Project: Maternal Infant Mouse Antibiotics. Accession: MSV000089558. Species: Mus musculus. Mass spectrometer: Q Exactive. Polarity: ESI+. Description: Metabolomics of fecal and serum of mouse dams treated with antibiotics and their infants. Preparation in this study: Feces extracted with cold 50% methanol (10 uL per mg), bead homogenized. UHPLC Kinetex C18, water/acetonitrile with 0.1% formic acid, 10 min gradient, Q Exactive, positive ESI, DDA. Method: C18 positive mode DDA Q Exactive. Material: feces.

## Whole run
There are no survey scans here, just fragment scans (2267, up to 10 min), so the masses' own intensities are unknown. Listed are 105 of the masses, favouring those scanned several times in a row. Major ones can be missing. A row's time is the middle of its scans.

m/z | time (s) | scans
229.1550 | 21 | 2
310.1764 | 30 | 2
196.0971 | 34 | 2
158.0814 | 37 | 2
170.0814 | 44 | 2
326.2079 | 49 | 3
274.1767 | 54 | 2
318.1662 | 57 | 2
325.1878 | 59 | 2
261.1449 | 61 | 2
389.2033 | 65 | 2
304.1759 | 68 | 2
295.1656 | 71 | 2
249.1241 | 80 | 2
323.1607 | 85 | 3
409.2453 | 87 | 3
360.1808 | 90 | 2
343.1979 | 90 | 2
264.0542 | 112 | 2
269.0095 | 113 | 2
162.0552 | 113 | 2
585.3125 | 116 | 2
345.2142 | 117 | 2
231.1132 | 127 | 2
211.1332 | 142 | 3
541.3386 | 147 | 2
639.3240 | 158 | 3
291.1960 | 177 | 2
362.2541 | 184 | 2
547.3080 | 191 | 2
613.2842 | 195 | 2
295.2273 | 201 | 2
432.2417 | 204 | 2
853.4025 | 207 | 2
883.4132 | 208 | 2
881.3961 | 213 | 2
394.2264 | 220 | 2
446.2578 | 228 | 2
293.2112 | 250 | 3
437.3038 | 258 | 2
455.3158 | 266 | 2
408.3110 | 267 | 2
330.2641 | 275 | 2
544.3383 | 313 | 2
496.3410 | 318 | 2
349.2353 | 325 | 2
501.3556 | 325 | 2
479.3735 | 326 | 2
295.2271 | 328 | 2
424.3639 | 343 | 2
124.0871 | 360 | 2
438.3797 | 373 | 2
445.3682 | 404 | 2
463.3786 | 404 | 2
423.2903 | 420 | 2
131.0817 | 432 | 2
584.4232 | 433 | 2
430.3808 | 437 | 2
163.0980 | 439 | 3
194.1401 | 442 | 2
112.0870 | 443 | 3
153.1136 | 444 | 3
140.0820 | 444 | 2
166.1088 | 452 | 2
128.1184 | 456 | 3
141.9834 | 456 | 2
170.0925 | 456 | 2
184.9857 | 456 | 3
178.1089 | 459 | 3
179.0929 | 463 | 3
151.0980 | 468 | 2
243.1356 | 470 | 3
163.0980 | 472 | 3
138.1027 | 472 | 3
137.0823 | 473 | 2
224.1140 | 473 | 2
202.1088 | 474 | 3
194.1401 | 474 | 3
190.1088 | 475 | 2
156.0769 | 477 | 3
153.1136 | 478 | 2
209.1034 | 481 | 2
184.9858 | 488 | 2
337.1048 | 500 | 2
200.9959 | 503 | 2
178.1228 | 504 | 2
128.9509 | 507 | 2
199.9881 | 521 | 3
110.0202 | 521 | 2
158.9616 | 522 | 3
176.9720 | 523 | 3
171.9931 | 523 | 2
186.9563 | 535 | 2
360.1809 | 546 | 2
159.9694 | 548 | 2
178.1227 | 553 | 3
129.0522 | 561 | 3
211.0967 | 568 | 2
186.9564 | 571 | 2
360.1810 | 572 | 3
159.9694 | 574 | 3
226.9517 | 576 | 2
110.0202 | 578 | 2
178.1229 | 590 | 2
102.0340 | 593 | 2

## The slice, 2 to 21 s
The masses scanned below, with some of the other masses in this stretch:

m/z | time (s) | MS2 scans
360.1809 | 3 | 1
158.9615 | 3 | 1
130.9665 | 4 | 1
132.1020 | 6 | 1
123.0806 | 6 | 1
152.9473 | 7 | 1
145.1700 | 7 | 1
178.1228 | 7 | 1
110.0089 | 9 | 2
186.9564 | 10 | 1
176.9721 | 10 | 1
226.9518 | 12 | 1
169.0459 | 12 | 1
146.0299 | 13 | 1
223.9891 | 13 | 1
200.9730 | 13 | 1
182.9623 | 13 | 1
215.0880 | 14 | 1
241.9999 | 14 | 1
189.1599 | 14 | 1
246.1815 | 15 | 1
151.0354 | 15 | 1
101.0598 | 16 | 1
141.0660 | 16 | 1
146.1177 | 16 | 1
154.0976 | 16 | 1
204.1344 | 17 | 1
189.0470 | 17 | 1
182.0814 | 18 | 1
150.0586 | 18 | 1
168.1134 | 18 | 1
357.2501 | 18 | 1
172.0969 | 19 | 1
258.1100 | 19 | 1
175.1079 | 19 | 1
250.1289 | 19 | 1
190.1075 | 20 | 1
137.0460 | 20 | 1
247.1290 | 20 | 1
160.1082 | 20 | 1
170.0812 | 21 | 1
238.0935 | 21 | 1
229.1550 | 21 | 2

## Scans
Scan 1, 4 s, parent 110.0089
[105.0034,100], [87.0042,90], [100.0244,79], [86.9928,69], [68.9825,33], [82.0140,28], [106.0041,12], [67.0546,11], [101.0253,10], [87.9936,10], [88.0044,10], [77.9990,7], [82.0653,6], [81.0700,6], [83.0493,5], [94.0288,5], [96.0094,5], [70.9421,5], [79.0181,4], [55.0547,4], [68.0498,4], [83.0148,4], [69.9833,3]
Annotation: Reads as magnesium adduct ion (MgC3H4NO2+).

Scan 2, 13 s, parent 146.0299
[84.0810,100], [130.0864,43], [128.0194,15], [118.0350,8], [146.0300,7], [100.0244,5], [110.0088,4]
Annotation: Reads as magnesium adduct ion (MgC3H8NO4+).

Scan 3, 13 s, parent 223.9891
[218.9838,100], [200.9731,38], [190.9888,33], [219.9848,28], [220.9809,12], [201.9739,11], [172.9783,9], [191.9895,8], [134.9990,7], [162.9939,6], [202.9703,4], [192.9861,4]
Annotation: Reads as metal adduct ion.

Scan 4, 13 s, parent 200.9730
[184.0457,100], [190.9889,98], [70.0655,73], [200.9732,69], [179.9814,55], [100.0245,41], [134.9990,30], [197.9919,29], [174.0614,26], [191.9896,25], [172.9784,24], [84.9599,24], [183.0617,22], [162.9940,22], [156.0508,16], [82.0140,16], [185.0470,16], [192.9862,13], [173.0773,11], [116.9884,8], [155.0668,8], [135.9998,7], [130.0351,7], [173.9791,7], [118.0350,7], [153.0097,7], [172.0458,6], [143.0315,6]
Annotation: Reads as inorganic or metal-containing ion. This scan alone may not settle the call.

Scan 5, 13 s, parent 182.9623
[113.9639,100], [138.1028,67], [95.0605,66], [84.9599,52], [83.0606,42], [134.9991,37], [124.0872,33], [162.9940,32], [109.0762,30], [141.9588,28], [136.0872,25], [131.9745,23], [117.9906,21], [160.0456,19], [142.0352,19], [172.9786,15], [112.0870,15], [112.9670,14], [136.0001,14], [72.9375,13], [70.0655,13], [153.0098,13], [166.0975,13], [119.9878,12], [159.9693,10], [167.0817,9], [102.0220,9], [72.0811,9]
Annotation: Unknown.

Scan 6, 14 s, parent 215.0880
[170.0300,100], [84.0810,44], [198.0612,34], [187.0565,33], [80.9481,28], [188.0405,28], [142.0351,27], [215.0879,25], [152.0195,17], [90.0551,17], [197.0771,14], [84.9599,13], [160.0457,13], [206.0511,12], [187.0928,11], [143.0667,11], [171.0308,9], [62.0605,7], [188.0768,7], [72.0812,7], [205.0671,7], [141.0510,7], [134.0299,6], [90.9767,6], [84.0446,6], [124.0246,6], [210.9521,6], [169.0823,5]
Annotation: Precursor loses NH3 to 198.0612, H2O to 197.0771, C2H4 to 187.0565, C2H7N to 170.0300.

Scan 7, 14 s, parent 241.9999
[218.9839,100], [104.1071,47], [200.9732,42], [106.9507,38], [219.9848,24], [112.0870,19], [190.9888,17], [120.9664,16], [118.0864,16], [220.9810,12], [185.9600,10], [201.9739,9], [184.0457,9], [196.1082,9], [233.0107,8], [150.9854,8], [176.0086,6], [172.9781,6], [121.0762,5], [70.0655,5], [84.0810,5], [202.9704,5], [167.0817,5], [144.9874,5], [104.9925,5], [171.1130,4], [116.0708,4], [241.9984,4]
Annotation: Reads as inorganic or metal-containing ion. This scan alone may not settle the call.

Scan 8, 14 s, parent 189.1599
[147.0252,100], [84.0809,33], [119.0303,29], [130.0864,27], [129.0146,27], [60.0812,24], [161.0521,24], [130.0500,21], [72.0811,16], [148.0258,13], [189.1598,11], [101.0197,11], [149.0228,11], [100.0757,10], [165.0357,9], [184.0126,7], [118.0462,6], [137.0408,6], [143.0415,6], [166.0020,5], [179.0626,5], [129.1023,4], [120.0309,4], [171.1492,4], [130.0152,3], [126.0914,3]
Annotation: Peaks explained: 130.0864 C6H12NO2+, 84.0809 C5H10N+, 72.0811 C4H10N+, 60.0812 C3H10N+. Tentative composition C9H21N2O2+. Some main peaks are unassigned, so the spectrum may be mixed.

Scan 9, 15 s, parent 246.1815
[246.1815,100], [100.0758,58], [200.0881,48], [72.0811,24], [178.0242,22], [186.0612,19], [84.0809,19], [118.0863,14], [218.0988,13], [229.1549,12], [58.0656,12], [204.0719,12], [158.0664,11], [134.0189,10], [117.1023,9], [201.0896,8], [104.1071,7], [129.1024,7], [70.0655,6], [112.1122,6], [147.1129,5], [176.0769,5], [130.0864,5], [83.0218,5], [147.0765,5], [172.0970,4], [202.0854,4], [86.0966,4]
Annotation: Tentative composition C11H24N3O3+. Another ion of the same compound would help confirm this.

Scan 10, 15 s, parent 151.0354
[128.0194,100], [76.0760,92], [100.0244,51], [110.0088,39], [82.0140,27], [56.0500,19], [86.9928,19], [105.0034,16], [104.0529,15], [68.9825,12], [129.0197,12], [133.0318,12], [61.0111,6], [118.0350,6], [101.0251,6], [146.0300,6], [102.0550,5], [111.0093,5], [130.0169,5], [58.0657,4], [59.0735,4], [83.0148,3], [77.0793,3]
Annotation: Reads as magnesium adduct ion (MgC5H7N2O2+). This scan alone may not settle the call.

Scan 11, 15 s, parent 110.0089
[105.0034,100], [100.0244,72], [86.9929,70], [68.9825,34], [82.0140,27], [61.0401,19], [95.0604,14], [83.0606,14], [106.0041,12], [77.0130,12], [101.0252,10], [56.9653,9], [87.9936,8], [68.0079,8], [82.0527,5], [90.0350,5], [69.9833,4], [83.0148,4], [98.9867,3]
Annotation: Reads as magnesium adduct ion (MgC3H4NO2+).

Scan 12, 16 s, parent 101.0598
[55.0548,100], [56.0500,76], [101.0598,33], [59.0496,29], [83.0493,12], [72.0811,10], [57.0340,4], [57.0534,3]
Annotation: Assigned ions: 83.0493 C5H7O+, 59.0496 C3H7O+, 55.0548 C4H7+. The ion is C5H9O2+. May be an in-source fragment.

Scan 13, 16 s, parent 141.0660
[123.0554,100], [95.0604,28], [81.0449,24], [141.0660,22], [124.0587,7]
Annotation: Peaks explained: 123.0554 C6H7N2O+, 95.0604 C5H7N2+, 81.0449 C4H5N2+. [M+H]+ of C6H8N2O2; best candidate, uncertain: imidazole propionate, O=C(O)CCc1c[nH]cn1. Likely class: Azoles.
Candidates for C6H8N2O2 [M+H]+, with the chance of each:
imidazole propionate, O=C(O)CCc1c[nH]cn1, p=0.53
2-(1,2-dihydropyrazin-2-yl)acetic acid, O=C(O)CC1C=NC=CN1, p=0.05
other, p=0.42

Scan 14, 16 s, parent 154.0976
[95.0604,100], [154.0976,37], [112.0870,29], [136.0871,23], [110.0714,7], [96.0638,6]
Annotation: Fragment formulas: 136.0871 C7H10N3+, 112.0870 C5H10N3+, 110.0714 C5H8N3+, 95.0604 C5H7N2+. Likely N-Acetylhistamine, CC(=O)NCCc1c[nH]cn1 (C7H11N3O, [M+H]+).
Candidates for C7H11N3O [M+H]+, with the chance of each:
N-Acetylhistamine, CC(=O)NCCc1c[nH]cn1, p=0.88
other, p=0.12

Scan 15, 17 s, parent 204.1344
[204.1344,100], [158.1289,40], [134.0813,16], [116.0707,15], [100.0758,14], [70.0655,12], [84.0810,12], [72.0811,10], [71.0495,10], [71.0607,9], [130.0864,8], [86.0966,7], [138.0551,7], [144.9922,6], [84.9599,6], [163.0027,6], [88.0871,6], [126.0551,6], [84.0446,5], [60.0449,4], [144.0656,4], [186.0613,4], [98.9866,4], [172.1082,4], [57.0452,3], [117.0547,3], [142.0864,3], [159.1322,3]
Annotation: Assigned ions: 158.1289 C7H16N3O+, 134.0813 C5H12NO3+, 116.0707 C5H10NO2+, 100.0758 C5H10NO+, 84.0810 C5H10N+, 70.0655 C4H8N+. C8H18N3O3+; most likely C8H17N3O3 as [M+H]+. No structure assigned.

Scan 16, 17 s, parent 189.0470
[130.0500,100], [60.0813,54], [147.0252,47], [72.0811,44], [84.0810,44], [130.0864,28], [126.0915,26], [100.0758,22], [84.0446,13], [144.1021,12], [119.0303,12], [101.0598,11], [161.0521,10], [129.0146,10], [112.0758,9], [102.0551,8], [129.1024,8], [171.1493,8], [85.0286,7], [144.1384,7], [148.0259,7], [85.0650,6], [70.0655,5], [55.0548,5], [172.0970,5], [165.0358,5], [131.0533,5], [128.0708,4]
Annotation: Reads as magnesium adduct ion (MgC3H9N4O4+). This scan alone may not settle the call.

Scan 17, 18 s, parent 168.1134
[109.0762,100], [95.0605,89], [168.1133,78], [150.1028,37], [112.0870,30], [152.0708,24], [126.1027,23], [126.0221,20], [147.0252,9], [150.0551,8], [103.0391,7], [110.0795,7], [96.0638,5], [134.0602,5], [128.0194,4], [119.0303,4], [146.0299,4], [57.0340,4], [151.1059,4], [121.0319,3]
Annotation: Fragments: 150.1028 C8H12N3+, 109.0762 C6H9N2+, 95.0605 C5H7N2+. C8H14N3O+; most likely C8H13N3O as [M+H]+. No structure assigned. Likely class: Azoles.

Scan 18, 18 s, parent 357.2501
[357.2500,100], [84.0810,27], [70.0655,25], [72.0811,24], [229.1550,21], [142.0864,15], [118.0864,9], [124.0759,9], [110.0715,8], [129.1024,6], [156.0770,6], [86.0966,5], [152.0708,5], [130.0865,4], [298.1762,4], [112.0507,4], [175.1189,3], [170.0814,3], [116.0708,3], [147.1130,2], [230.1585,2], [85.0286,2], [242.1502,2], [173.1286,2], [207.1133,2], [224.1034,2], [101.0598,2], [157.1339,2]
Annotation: Tentative composition C17H33N4O4+. The call may need more than this one scan.

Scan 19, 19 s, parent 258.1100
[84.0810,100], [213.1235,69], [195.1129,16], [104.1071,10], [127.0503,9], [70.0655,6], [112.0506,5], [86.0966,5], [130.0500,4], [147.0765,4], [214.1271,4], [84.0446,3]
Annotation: The ion is C8H21NO6P+. Likely class: Glycerophospholipids. This scan alone may not settle the call.

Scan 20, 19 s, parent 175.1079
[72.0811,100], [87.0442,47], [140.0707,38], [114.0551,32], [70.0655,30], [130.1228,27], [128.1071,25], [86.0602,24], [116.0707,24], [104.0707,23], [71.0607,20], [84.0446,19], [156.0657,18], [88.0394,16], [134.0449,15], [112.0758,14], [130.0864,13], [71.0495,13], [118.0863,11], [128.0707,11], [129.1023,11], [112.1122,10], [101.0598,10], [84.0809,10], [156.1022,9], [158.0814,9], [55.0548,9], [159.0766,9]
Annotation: C7H15N2O3+; most likely C7H14N2O3 as [M+H]+. No structure assigned.

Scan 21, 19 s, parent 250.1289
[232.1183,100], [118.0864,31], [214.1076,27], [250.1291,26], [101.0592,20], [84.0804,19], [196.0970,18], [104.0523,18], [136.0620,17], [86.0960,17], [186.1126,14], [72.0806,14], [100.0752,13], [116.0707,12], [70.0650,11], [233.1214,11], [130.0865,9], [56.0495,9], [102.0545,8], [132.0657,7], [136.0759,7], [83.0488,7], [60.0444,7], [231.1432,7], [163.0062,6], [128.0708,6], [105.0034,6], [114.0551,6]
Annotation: Fragment formulas: 232.1183 C10H18NO5+, 214.1076 C10H16NO4+, 118.0864 C5H12NO2+, 101.0592 C5H9O2+. C10H20NO6+; most likely C10H19NO6 as [M+H]+. No structure assigned.
Candidates for C10H19NO6 [M+H]+, with the chance of each:
CC(C)C(NCC1(O)OCC(O)C1O)C(=O)O (in silico), p=0.12
CC(C)C(NCC(=O)C(O)C(O)CO)C(=O)O, p=0.08
other, p=0.80

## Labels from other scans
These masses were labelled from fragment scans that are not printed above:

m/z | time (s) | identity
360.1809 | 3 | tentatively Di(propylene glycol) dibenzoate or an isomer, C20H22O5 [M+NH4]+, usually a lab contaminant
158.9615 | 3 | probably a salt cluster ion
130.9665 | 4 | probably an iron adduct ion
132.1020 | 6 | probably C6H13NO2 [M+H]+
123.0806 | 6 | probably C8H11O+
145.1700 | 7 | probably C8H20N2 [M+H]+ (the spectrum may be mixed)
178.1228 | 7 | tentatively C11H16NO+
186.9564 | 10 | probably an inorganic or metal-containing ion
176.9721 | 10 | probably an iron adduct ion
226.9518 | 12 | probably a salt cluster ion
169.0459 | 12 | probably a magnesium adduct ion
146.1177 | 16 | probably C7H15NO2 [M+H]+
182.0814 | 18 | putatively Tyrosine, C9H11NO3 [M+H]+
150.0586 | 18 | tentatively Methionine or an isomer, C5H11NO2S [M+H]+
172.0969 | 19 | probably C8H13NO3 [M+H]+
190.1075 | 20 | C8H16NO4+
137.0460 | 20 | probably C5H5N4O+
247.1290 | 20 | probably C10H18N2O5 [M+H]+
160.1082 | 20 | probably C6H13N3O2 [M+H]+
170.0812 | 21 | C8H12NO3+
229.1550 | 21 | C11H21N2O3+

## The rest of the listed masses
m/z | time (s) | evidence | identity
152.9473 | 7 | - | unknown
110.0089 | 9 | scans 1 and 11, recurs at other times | probably a magnesium adduct ion (perhaps background, or a peak's tail)
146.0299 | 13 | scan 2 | probably a magnesium adduct ion
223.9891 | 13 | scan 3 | probably a metal adduct ion
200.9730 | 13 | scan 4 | probably an inorganic or metal-containing ion
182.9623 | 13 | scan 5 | unknown
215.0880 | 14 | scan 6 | unknown
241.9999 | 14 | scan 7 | probably an inorganic or metal-containing ion
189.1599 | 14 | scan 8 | tentatively C9H21N2O2+ (the spectrum may be mixed)
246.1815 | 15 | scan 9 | tentatively C11H24N3O3+
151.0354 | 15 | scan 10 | probably a magnesium adduct ion
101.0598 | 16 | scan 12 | C5H9O2+
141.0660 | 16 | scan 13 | tentatively imidazole propionate, C6H8N2O2 [M+H]+
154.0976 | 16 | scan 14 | likely N-Acetylhistamine, C7H11N3O [M+H]+
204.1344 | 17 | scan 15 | probably C8H17N3O3 [M+H]+
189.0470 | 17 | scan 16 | probably a magnesium adduct ion
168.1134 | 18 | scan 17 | probably C8H13N3O [M+H]+
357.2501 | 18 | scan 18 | tentatively C17H33N4O4+
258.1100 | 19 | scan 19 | probably C8H21NO6P+
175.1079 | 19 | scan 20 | probably C7H14N2O3 [M+H]+
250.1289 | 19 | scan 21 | probably C10H19NO6 [M+H]+
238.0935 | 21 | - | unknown